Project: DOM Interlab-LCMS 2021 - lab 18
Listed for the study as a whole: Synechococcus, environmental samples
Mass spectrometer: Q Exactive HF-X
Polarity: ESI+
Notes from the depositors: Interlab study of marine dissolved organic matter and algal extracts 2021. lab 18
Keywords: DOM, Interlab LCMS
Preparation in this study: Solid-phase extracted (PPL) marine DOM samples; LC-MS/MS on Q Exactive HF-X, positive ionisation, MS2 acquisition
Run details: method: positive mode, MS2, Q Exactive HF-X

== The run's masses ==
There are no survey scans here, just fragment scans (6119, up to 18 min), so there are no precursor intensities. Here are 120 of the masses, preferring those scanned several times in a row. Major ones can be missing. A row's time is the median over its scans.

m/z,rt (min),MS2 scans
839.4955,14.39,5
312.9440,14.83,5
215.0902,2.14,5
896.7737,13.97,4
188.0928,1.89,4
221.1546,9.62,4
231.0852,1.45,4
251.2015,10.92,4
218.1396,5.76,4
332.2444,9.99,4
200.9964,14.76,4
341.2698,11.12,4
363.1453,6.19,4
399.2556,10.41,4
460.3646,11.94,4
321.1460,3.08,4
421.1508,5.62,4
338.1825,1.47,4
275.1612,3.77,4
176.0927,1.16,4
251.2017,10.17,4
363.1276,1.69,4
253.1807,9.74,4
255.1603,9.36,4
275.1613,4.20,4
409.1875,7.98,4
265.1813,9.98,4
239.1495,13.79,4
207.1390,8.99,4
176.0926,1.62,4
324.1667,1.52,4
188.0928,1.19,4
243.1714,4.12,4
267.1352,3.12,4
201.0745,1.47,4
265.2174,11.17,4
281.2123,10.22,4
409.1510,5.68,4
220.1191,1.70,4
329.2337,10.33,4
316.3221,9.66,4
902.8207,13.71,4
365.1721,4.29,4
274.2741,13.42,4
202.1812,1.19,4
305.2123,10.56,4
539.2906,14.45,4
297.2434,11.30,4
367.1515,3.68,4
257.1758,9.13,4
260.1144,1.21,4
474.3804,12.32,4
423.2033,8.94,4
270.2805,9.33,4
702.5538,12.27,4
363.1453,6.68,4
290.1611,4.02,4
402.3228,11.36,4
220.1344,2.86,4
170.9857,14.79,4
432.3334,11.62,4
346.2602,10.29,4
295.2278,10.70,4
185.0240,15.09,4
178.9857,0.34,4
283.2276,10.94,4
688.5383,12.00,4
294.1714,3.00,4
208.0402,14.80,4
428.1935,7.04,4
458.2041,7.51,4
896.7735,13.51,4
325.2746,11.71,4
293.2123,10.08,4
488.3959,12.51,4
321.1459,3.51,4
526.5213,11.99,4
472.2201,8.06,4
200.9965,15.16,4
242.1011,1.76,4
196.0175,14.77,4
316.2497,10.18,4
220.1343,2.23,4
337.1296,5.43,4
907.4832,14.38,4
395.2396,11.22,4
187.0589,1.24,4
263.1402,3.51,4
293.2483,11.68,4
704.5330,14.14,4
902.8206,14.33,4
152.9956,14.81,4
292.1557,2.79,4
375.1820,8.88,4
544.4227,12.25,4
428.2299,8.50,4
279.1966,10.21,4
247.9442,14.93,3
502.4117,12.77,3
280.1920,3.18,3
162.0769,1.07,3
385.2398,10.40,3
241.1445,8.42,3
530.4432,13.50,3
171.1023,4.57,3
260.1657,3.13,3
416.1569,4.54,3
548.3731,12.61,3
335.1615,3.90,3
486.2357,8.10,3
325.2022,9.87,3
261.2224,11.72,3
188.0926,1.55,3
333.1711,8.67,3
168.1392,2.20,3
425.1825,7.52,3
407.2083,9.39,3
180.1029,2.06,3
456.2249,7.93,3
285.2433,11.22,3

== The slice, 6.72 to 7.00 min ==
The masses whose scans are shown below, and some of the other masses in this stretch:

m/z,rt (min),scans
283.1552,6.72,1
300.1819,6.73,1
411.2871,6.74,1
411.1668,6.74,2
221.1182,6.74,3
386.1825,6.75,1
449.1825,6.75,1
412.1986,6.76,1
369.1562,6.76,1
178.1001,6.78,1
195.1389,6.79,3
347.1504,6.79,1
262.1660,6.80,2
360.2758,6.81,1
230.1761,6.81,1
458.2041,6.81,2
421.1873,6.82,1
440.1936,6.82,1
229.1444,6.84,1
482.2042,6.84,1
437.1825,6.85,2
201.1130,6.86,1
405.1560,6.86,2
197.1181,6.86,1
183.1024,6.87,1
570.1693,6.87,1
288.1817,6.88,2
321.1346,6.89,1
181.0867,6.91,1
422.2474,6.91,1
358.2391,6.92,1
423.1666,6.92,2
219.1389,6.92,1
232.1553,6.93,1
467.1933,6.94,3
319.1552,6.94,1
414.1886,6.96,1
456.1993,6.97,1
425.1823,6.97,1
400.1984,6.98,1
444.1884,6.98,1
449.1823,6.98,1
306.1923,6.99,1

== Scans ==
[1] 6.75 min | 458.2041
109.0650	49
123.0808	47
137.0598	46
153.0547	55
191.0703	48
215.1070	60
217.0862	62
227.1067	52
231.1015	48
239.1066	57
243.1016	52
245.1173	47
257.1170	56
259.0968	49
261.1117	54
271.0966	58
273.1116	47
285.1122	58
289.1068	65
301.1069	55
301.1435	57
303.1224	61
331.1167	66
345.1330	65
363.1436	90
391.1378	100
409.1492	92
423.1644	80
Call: Best ion formula, uncertain: C21H32NO10+. (p = 0.56).
Annotated peaks: 109.0650 C7H9O+; 123.0808 C8H11O+; 137.0598 C8H9O2+; 153.0547 C8H9O3+; 191.0703 C11H11O3+; 215.1070 C14H15O2+; 217.0862 C13H13O3+; 227.1067 C15H15O2+; 231.1015 C14H15O3+; 239.1066 C16H15O2+; 243.1016 C15H15O3+; 245.1173 C15H17O3+; 261.1117 C15H17O4+; 301.1435 C18H21O4+; 331.1167 C18H19O6+; 345.1330 C19H21O6+; 363.1436 C19H23O7+; 391.1378 C20H23O8+; 409.1492 C20H25O9+; 423.1644 C21H27O9+ (loss of H2O + NH3)

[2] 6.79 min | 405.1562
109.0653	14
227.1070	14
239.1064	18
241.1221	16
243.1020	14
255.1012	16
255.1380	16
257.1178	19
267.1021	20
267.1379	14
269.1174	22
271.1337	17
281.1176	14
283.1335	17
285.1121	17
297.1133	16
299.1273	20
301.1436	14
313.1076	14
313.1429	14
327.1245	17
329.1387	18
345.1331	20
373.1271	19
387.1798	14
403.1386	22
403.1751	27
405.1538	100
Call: Best ion formula, uncertain: C21H25O8+. (p = 0.90).
Annotated peaks: 109.0653 C7H9O+; 227.1070 C15H15O2+; 239.1064 C16H15O2+; 241.1221 C16H17O2+; 243.1020 C15H15O3+; 255.1012 C16H15O3+; 255.1380 C17H19O2+; 257.1178 C16H17O3+; 267.1021 C17H15O3+; 267.1379 C18H19O2+; 269.1174 C17H17O3+; 271.1337 C17H19O3+; 281.1176 C18H17O3+; 283.1335 C18H19O3+; 285.1121 C17H17O4+; 297.1133 C18H17O4+; 299.1273 C18H19O4+; 301.1436 C18H21O4+; 313.1076 C18H17O5+ (loss of C3H8O3); 313.1429 C19H21O4+ (loss of C2H4O4); 327.1245 C19H19O5+ (loss of C2H6O3); 329.1387 C19H21O5+ (loss of C2H4O3); 345.1331 C19H21O6+ (loss of C2H4O2); 373.1271 C20H21O7+ (loss of CH4O); 405.1538 precursor

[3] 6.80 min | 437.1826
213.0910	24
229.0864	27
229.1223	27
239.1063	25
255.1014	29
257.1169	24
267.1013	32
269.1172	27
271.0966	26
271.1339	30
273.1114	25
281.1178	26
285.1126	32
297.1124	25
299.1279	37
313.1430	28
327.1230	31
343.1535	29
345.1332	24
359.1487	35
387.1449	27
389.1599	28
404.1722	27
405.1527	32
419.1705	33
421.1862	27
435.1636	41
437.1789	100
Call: Best ion formula, uncertain: C22H29O9+. (p = 0.80).
Annotated peaks: 213.0910 C14H13O2+; 229.0864 C14H13O3+; 229.1223 C15H17O2+; 239.1063 C16H15O2+; 255.1014 C16H15O3+; 257.1169 C16H17O3+; 269.1172 C17H17O3+; 271.0966 C16H15O4+; 271.1339 C17H19O3+; 273.1114 C16H17O4+; 285.1126 C17H17O4+; 299.1279 C18H19O4+; 313.1430 C19H21O4+; 327.1230 C19H19O5+; 343.1535 C20H23O5+ (loss of C2H6O4); 345.1332 C19H21O6+ (loss of C3H8O3); 359.1487 C20H23O6+ (loss of C2H6O3); 387.1449 C21H23O7+; 389.1599 C21H25O7+ (loss of CH4O2); 419.1705 C22H27O8+ (loss of H2O); 437.1789 precursor

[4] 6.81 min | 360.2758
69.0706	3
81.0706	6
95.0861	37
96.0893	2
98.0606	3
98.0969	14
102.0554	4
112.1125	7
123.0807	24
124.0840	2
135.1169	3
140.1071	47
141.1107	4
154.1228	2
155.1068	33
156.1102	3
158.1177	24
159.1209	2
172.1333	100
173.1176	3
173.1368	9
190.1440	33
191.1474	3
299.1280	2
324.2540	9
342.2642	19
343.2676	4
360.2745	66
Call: C19H38NO5+; most likely C19H37NO5 as [M+H]+. No structure assigned. (p = 0.96).
Annotated peaks: 81.0706 C6H9+; 95.0861 C7H11+; 98.0969 C6H12N+; 102.0554 C4H8NO2+; 112.1125 C7H14N+; 123.0807 C8H11O+; 140.1071 C8H14NO+; 155.1068 C9H15O2+; 158.1177 C8H16NO2+; 172.1333 C9H18NO2+; 190.1440 C9H20NO3+; 324.2540 C19H34NO3+ (loss of 2 H2O); 342.2642 C19H36NO4+ (loss of H2O); 360.2745 precursor

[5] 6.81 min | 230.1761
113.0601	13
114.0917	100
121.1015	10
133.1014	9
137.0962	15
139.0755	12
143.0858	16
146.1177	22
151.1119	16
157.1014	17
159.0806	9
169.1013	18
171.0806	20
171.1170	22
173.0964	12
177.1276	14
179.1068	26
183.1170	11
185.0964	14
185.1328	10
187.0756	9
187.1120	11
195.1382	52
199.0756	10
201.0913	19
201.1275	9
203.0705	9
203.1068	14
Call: Ion formula C12H24NO3+; adduct and structure open. (p = 1.00).
Annotated peaks: 113.0601 C6H9O2+; 121.1015 C9H13+; 133.1014 C10H13+; 137.0962 C9H13O+; 151.1119 C10H15O+; 177.1276 C12H17O+ (loss of 2 H2O + NH3); 195.1382 C12H19O2+ (loss of H2O + NH3)

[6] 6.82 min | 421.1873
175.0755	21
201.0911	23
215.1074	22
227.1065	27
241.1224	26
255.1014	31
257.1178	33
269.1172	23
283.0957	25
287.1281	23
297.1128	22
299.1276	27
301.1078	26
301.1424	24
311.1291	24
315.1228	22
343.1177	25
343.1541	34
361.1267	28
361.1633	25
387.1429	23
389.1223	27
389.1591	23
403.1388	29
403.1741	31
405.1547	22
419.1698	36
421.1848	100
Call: C22H29O8+; most likely C22H28O8 as [M+H]+. No structure assigned. (p = 0.92).
Structure candidates for C22H28O8 [M+H]+, most likely first: COC1=C(OC)C(=O)C2(C)C(C1)CC1OC(=O)CC3C(CO)=C(OC)C(=O)C2C13C 0.07; COC(=O)C(CC=O)C1(C)CCC2C(=O)OC(c3ccoc3)CC2(C)C1C(=O)OC 0.06; other 0.87
Annotated peaks: 175.0755 C11H11O2+; 201.0911 C13H13O2+; 215.1074 C14H15O2+; 227.1065 C15H15O2+; 241.1224 C16H17O2+; 255.1014 C16H15O3+; 257.1178 C16H17O3+; 269.1172 C17H17O3+; 287.1281 C17H19O4+; 299.1276 C18H19O4+; 301.1078 C17H17O5+; 311.1291 C19H19O4+; 315.1228 C18H19O5+; 343.1177 C19H19O6+; 343.1541 C20H23O5+ (loss of C2H6O3); 387.1429 C21H23O7+; 389.1591 C21H25O7+ (loss of CH4O); 403.1741 C22H27O7+ (loss of H2O); 405.1547 C21H25O8+ (loss of CH4); 421.1848 precursor

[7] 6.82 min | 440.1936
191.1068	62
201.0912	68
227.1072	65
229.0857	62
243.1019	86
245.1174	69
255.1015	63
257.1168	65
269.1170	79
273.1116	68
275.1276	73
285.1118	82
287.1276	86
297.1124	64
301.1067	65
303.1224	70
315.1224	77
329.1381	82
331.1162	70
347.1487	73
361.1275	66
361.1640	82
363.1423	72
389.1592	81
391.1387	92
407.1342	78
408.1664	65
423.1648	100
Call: Best ion formula, uncertain: C21H30NO9+. (p = 0.59).
Annotated peaks: 191.1068 C12H15O2+; 201.0912 C13H13O2+; 227.1072 C15H15O2+; 229.0857 C14H13O3+; 243.1019 C15H15O3+; 245.1174 C15H17O3+; 257.1168 C16H17O3+; 273.1116 C16H17O4+; 275.1276 C16H19O4+; 287.1276 C17H19O4+; 297.1124 C18H17O4+; 303.1224 C17H19O5+; 315.1224 C18H19O5+; 329.1381 C19H21O5+; 347.1487 C19H23O6+ (loss of C2H7NO3); 361.1275 C19H21O7+; 361.1640 C20H25O6+ (loss of CH5NO3); 391.1387 C20H23O8+; 408.1664 C20H26NO8+ (loss of CH4O); 423.1648 C21H27O9+ (loss of NH3)

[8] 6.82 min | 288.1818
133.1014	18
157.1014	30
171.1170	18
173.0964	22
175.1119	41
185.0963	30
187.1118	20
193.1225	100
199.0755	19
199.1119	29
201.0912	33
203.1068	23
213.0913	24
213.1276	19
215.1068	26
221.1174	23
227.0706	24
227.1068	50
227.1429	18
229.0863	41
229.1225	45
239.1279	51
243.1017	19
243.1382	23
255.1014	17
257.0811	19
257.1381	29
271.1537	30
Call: C14H26NO5+; most likely C14H22O5 as [M+NH4]+. No structure assigned. (p = 0.98).
Annotated peaks: 133.1014 C10H13+; 157.1014 C12H13+; 171.1170 C13H15+; 173.0964 C12H13O+; 175.1119 C12H15O+; 185.0963 C13H13O+; 187.1118 C13H15O+; 193.1225 C12H17O2+; 199.1119 C14H15O+; 203.1068 C13H15O2+; 221.1174 C13H17O3+; 239.1279 C13H19O4+; 257.1381 C13H21O5+ (loss of CH5N); 271.1537 C14H23O5+ (loss of NH3)

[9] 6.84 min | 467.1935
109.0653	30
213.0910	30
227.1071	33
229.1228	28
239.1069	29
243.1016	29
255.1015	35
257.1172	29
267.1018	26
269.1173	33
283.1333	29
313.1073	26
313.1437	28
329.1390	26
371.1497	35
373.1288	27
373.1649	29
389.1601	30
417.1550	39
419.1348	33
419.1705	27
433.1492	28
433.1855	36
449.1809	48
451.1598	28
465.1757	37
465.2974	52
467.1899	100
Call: Best ion formula, uncertain: C23H31O10+. (p = 0.81).
Annotated peaks: 109.0653 C7H9O+; 213.0910 C14H13O2+; 227.1071 C15H15O2+; 229.1228 C15H17O2+; 239.1069 C16H15O2+; 243.1016 C15H15O3+; 255.1015 C16H15O3+; 257.1172 C16H17O3+; 269.1173 C17H17O3+; 283.1333 C18H19O3+; 313.1437 C19H21O4+; 329.1390 C19H21O5+; 371.1497 C21H23O6+; 373.1288 C20H21O7+; 373.1649 C21H25O6+ (loss of C2H6O4); 389.1601 C21H25O7+ (loss of C2H6O3); 417.1550 C22H25O8+; 419.1348 C21H23O9+; 419.1705 C22H27O8+ (loss of CH4O2); 433.1492 C22H25O9+; 449.1809 C23H29O9+ (loss of H2O); 451.1598 C22H27O10+ (loss of CH4); 467.1899 precursor

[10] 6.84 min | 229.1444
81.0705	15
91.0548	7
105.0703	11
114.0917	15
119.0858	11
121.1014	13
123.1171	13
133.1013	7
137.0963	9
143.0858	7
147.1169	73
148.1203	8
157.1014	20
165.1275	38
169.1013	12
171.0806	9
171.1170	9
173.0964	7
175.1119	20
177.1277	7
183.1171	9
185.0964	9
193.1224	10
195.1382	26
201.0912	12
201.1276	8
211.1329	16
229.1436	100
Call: Probably FA 12:2;O2, C12H20O4, as [M+H]+. (p = 0.70).
Annotated peaks: 81.0705 C6H9+; 91.0548 C7H7+; 105.0703 C8H9+; 119.0858 C9H11+; 121.1014 C9H13+; 123.1171 C9H15+; 133.1013 C10H13+; 137.0963 C9H13O+ (loss of C3H8O3); 143.0858 C11H11+; 147.1169 C11H15+; 157.1014 C12H13+; 165.1275 C11H17O+ (loss of CH2O2 + H2O); 175.1119 C12H15O+ (loss of 3 H2O); 193.1224 C12H17O2+ (loss of 2 H2O); 211.1329 C12H19O3+ (loss of H2O); 229.1436 precursor

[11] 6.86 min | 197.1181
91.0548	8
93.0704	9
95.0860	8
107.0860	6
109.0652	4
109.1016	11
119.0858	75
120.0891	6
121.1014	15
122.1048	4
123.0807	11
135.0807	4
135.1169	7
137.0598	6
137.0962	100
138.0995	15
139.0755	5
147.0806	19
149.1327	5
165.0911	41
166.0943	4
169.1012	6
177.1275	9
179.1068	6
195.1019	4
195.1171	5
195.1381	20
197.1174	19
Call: C11H17O3+; most likely C11H16O3 as [M+H]+. No structure assigned. (p = 0.83).
Annotated peaks: 91.0548 C7H7+; 93.0704 C7H9+; 95.0860 C7H11+; 107.0860 C8H11+ (loss of C3H6O3); 109.1016 C8H13+ (loss of C3H4O3); 119.0858 C9H11+ (loss of C2H6O3); 121.1014 C9H13+ (loss of C2H4O3); 123.0807 C8H11O+ (loss of C3H6O2); 135.1169 C10H15+ (loss of CH2O3); 137.0598 C8H9O2+ (loss of C3H8O); 137.0962 C9H13O+ (loss of C2H4O2); 139.0755 C8H11O2+ (loss of C3H6O); 147.0806 C10H11O+; 165.0911 C10H13O2+ (loss of CH4O); 179.1068 C11H15O2+ (loss of H2O); 197.1174 precursor

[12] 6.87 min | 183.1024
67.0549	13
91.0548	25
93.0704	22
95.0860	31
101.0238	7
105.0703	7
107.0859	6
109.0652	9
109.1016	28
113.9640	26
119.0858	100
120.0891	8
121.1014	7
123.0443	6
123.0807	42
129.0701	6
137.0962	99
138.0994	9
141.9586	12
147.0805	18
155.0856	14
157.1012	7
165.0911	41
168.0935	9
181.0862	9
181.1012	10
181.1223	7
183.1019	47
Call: C10H15O3+; most likely C10H14O3 as [M+H]+. No structure assigned. This scan alone may not settle the call. (p = 0.76).
Annotated peaks: 67.0549 C5H7+; 91.0548 C7H7+ (loss of C3H8O3); 93.0704 C7H9+ (loss of C3H6O3); 95.0860 C7H11+ (loss of C3H4O3); 101.0238 C4H5O3+ (loss of C6H10); 105.0703 C8H9+ (loss of C2H6O3); 107.0859 C8H11+ (loss of C2H4O3); 109.0652 C7H9O+ (loss of C3H6O2); 109.1016 C8H13+ (loss of C2H2O3); 119.0858 C9H11+ (loss of CH2O2 + H2O); 121.1014 C9H13+ (loss of CH2O3); 123.0443 C7H7O2+ (loss of C3H8O); 123.0807 C8H11O+ (loss of C2H4O2); 129.0701 C10H9+ (loss of 3 H2O); 137.0962 C9H13O+ (loss of CH2O2); 147.0805 C10H11O+ (loss of 2 H2O); 165.0911 C10H13O2+ (loss of H2O); 183.1019 precursor

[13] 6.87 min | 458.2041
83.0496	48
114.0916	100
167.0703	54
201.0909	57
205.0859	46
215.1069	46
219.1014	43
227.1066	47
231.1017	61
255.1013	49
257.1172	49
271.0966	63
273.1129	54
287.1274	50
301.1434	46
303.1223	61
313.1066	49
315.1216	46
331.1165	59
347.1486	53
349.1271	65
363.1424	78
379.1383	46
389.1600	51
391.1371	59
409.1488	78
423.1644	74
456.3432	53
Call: Best ion formula, uncertain: C21H32NO10+. This scan alone may not settle the call. (p = 0.68).
Annotated peaks: 83.0496 C5H7O+; 167.0703 C9H11O3+; 201.0909 C13H13O2+; 205.0859 C12H13O3+; 215.1069 C14H15O2+; 219.1014 C13H15O3+; 227.1066 C15H15O2+; 231.1017 C14H15O3+; 301.1434 C18H21O4+; 313.1066 C18H17O5+; 331.1165 C18H19O6+; 347.1486 C19H23O6+; 349.1271 C18H21O7+; 379.1383 C19H23O8+; 409.1488 C20H25O9+; 423.1644 C21H27O9+ (loss of H2O + NH3)

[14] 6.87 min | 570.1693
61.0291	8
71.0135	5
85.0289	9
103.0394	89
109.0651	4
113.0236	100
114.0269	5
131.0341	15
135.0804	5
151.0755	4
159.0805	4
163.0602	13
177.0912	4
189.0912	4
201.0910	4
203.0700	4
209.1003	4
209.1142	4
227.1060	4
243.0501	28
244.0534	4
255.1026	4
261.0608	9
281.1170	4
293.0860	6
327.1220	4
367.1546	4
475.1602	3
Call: C21H32NO17+; most likely C21H28O17 as [M+NH4]+. No structure assigned. (p = 0.88). Class: Carboxylic acids and derivatives.
Annotated peaks: 61.0291 C2H5O2+; 71.0135 C3H3O2+; 85.0289 C4H5O2+; 103.0394 C4H7O3+; 113.0236 C5H5O3+; 131.0341 C5H7O4+; 135.0804 C9H11O+; 159.0805 C11H11O+; 163.0602 C6H11O5+; 203.0700 C12H11O3+; 243.0501 C10H11O7+; 261.0608 C10H13O8+; 293.0860 C11H17O9+

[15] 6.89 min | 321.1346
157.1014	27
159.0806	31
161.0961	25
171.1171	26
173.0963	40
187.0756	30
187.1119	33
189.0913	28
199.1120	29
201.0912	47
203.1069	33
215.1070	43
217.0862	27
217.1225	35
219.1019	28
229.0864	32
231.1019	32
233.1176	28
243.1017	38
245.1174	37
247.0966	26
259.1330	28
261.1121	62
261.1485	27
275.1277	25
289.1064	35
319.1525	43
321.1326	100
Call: Ion formula C17H21O6+; adduct and structure open. (p = 0.98).
Annotated peaks: 157.1014 C12H13+; 159.0806 C11H11O+; 161.0961 C11H13O+; 171.1171 C13H15+; 173.0963 C12H13O+; 187.0756 C12H11O2+; 187.1119 C13H15O+; 189.0913 C12H13O2+; 199.1120 C14H15O+; 201.0912 C13H13O2+; 203.1069 C13H15O2+; 215.1070 C14H15O2+; 217.0862 C13H13O3+; 217.1225 C14H17O2+; 219.1019 C13H15O3+; 229.0864 C14H13O3+ (loss of C3H8O3); 231.1019 C14H15O3+ (loss of C3H6O3); 233.1176 C14H17O3+ (loss of C3H4O3); 243.1017 C15H15O3+ (loss of C2H6O3); 245.1174 C15H17O3+ (loss of C2H4O3); 247.0966 C14H15O4+ (loss of C3H6O2); 259.1330 C16H19O3+ (loss of CH2O3); 261.1121 C15H17O4+ (loss of C2H4O2); 275.1277 C16H19O4+ (loss of CH2O2); 289.1064 C16H17O5+ (loss of CH4O); 321.1326 precursor

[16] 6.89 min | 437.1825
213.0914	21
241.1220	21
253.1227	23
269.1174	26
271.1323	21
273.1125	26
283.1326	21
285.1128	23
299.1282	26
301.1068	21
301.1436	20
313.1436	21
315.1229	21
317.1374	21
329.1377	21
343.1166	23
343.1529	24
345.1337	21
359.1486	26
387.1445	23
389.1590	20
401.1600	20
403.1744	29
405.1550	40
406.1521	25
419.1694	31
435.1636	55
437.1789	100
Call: Best ion formula, uncertain: C22H29O9+. (p = 0.79).
Structure candidates for C22H28O9 [M+H]+, most likely first: holocanthone, CC(=O)OC1C(=O)OC2CC3C(C)=CC(=O)C(O)C3(C)C3C4(O)OCC23C1C(C)C4O 0.37; COC(=O)C(CC(=O)O)C1(C)CCC2C(=O)OC(c3ccoc3)CC2(C)C1C(=O)OC 0.08; COC(=O)CC(C(=O)OC)C1(C)CCC2C(=O)OC(c3ccoc3)CC2C1C(=O)OC 0.07; other 0.48
Annotated peaks: 213.0914 C14H13O2+; 241.1220 C16H17O2+; 253.1227 C17H17O2+; 269.1174 C17H17O3+; 271.1323 C17H19O3+; 273.1125 C16H17O4+; 283.1326 C18H19O3+; 285.1128 C17H17O4+; 299.1282 C18H19O4+; 301.1068 C17H17O5+; 301.1436 C18H21O4+; 313.1436 C19H21O4+; 315.1229 C18H19O5+; 317.1374 C18H21O5+; 329.1377 C19H21O5+; 343.1166 C19H19O6+; 343.1529 C20H23O5+ (loss of C2H6O4); 345.1337 C19H21O6+ (loss of C3H8O3); 359.1486 C20H23O6+ (loss of C2H6O3); 387.1445 C21H23O7+; 389.1590 C21H25O7+ (loss of CH4O2); 401.1600 C22H25O7+ (loss of 2 H2O); 405.1550 C21H25O8+ (loss of CH4O); 419.1694 C22H27O8+ (loss of H2O); 437.1789 precursor

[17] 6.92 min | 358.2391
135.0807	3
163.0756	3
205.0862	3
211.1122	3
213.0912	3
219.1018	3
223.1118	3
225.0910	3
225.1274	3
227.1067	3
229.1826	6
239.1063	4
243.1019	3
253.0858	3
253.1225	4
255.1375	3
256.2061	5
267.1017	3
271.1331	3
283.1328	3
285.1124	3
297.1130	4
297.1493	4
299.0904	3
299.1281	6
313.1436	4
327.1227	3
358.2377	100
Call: Best ion formula, uncertain: C22H32NO3+.

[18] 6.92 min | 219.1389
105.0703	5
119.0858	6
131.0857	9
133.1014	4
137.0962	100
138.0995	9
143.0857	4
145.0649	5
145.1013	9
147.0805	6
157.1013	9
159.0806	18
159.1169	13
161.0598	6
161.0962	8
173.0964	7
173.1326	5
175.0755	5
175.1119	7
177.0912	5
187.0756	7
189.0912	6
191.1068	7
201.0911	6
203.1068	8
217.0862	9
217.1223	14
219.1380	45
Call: Ion formula C14H19O2+; adduct and structure open. (p = 1.00).
Annotated peaks: 105.0703 C8H9+; 119.0858 C9H11+; 131.0857 C10H11+ (loss of C4H8O2); 133.1014 C10H13+ (loss of C4H6O2); 137.0962 C9H13O+ (loss of C5H6O); 143.0857 C11H11+ (loss of C3H8O2); 145.0649 C10H9O+ (loss of C4H10O); 145.1013 C11H13+ (loss of C3H6O2); 147.0805 C10H11O+ (loss of C4H8O); 157.1013 C12H13+ (loss of C2H6O2); 159.0806 C11H11O+ (loss of C3H8O); 159.1169 C12H15+ (loss of C2H4O2); 161.0598 C10H9O2+ (loss of C4H10); 161.0962 C11H13O+ (loss of C3H6O); 173.0964 C12H13O+ (loss of C2H6O); 173.1326 C13H17+ (loss of CH2O2); 175.0755 C11H11O2+ (loss of C3H8); 175.1119 C12H15O+ (loss of C2H4O); 177.0912 C11H13O2+ (loss of C3H6); 189.0912 C12H13O2+ (loss of C2H6); 191.1068 C12H15O2+ (loss of C2H4); 203.1068 C13H15O2+ (loss of CH4); 219.1380 precursor

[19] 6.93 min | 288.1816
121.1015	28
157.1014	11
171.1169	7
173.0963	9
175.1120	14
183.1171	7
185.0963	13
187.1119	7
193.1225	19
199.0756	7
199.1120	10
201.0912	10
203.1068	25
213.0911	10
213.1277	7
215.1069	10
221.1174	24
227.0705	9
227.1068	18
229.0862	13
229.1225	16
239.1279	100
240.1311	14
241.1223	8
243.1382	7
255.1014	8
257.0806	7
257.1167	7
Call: C14H26NO5+; most likely C14H22O5 as [M+NH4]+. No structure assigned. (p = 0.98).
Annotated peaks: 121.1015 C9H13+; 157.1014 C12H13+; 171.1169 C13H15+; 173.0963 C12H13O+; 175.1120 C12H15O+; 185.0963 C13H13O+; 187.1119 C13H15O+; 193.1225 C12H17O2+; 199.1120 C14H15O+; 203.1068 C13H15O2+; 221.1174 C13H17O3+; 239.1279 C13H19O4+

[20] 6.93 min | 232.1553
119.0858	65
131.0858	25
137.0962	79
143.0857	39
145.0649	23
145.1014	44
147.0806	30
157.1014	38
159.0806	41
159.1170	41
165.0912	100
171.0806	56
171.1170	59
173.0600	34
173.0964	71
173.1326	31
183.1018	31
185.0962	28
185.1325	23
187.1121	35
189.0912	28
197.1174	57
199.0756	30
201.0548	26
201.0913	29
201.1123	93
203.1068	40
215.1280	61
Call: Ion formula C11H22NO4+; adduct and structure open. This ion alone may not settle the call.

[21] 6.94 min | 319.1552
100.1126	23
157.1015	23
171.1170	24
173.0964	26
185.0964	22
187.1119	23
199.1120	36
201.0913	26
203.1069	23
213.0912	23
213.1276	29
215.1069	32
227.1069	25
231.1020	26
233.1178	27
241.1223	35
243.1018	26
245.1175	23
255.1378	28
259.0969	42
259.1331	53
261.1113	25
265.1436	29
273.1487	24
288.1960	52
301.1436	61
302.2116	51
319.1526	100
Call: C18H23O5+; most likely C18H22O5 as [M+H]+. No structure assigned. (p = 0.83).
Annotated peaks: 157.1015 C12H13+; 171.1170 C13H15+; 173.0964 C12H13O+; 185.0964 C13H13O+; 187.1119 C13H15O+; 199.1120 C14H15O+; 201.0913 C13H13O2+; 203.1069 C13H15O2+; 213.0912 C14H13O2+; 213.1276 C15H17O+; 215.1069 C14H15O2+; 227.1069 C15H15O2+ (loss of C3H8O3); 231.1020 C14H15O3+ (loss of C4H8O2); 233.1178 C14H17O3+ (loss of C4H6O2); 241.1223 C16H17O2+ (loss of C2H6O3); 243.1018 C15H15O3+ (loss of C3H8O2); 245.1175 C15H17O3+ (loss of C3H6O2); 255.1378 C17H19O2+ (loss of CH2O2 + H2O); 259.0969 C15H15O4+ (loss of C3H8O); 259.1331 C16H19O3+ (loss of C2H4O2); 261.1113 C15H17O4+ (loss of C3H6O); 265.1436 C15H21O4+ (loss of C3H2O); 273.1487 C17H21O3+ (loss of CH2O2); 301.1436 C18H21O4+ (loss of H2O); 319.1526 precursor

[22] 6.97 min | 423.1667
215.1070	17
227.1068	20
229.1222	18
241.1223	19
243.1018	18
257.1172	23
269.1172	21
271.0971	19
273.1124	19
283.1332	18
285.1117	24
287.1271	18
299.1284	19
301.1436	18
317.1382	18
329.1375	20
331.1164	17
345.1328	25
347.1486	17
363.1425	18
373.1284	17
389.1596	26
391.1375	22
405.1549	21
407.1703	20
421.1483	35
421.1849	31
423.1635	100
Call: Ion formula C21H27O9+; adduct and structure open. (p = 0.97).
Annotated peaks: 215.1070 C14H15O2+; 227.1068 C15H15O2+; 229.1222 C15H17O2+; 241.1223 C16H17O2+; 243.1018 C15H15O3+; 257.1172 C16H17O3+; 269.1172 C17H17O3+; 271.0971 C16H15O4+; 273.1124 C16H17O4+; 283.1332 C18H19O3+; 285.1117 C17H17O4+; 287.1271 C17H19O4+; 299.1284 C18H19O4+; 301.1436 C18H21O4+; 317.1382 C18H21O5+; 329.1375 C19H21O5+ (loss of C2H6O4); 345.1328 C19H21O6+ (loss of C2H6O3); 347.1486 C19H23O6+ (loss of C2H4O3); 373.1284 C20H21O7+; 391.1375 C20H23O8+ (loss of CH4O); 405.1549 C21H25O8+ (loss of H2O); 423.1635 precursor

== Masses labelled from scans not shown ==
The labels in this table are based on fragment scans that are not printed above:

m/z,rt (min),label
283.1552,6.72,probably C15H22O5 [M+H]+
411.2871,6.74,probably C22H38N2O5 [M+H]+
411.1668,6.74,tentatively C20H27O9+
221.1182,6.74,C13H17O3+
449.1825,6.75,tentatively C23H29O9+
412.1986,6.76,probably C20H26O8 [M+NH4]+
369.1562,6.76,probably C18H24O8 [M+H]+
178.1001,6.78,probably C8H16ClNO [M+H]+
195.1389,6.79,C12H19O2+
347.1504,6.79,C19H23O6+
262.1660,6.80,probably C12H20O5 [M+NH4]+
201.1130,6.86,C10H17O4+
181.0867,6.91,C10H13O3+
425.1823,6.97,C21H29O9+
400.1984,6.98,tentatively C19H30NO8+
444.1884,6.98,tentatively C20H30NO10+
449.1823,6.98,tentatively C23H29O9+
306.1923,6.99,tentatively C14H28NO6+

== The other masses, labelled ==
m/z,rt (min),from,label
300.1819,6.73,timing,probably [M+NH4]+ of the molecule that gives 283.1552 (C15H22O5)
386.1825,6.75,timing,probably [M+NH4]+ of the molecule that gives 369.1562 (C18H24O8)
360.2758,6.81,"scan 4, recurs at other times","probably C19H37NO5 [M+H]+ (perhaps background, or a peak's tail)"
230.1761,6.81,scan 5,C12H24NO3+
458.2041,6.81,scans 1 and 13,tentatively C21H32NO10+
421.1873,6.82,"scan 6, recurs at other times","probably C22H28O8 [M+H]+ (perhaps background, or a peak's tail)"
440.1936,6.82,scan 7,tentatively C21H30NO9+
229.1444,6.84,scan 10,"likely FA 12:2;O2, C12H20O4 [M+H]+"
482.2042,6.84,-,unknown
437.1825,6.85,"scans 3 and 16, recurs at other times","tentatively C22H29O9+ (perhaps background, or a peak's tail)"
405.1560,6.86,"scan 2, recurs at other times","tentatively C21H25O8+ (perhaps background, or a peak's tail)"
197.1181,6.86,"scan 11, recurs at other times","probably C11H16O3 [M+H]+ (perhaps background, or a peak's tail)"
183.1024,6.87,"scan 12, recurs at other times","probably C10H14O3 [M+H]+ (perhaps background, or a peak's tail)"
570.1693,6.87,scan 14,probably C21H28O17 [M+NH4]+
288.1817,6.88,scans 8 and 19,probably C14H22O5 [M+NH4]+
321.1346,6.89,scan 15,C17H21O6+
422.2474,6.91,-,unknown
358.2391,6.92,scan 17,tentatively C22H32NO3+
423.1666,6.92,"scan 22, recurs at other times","C21H27O9+ (perhaps background, or a peak's tail)"
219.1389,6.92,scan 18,C14H19O2+
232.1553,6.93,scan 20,probably C11H22NO4+
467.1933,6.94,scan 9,tentatively C23H31O10+
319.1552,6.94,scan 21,probably C18H22O5 [M+H]+
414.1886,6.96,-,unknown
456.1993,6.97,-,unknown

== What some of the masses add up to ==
- At 6.72 min, 2 masses probably come from one molecule, C15H22O5: 283.1552 [M+H]+ and 300.1819 [M+NH4]+.
- At 6.76 min, 2 masses probably come from one molecule, C18H24O8: 369.1562 [M+H]+ and 386.1825 [M+NH4]+.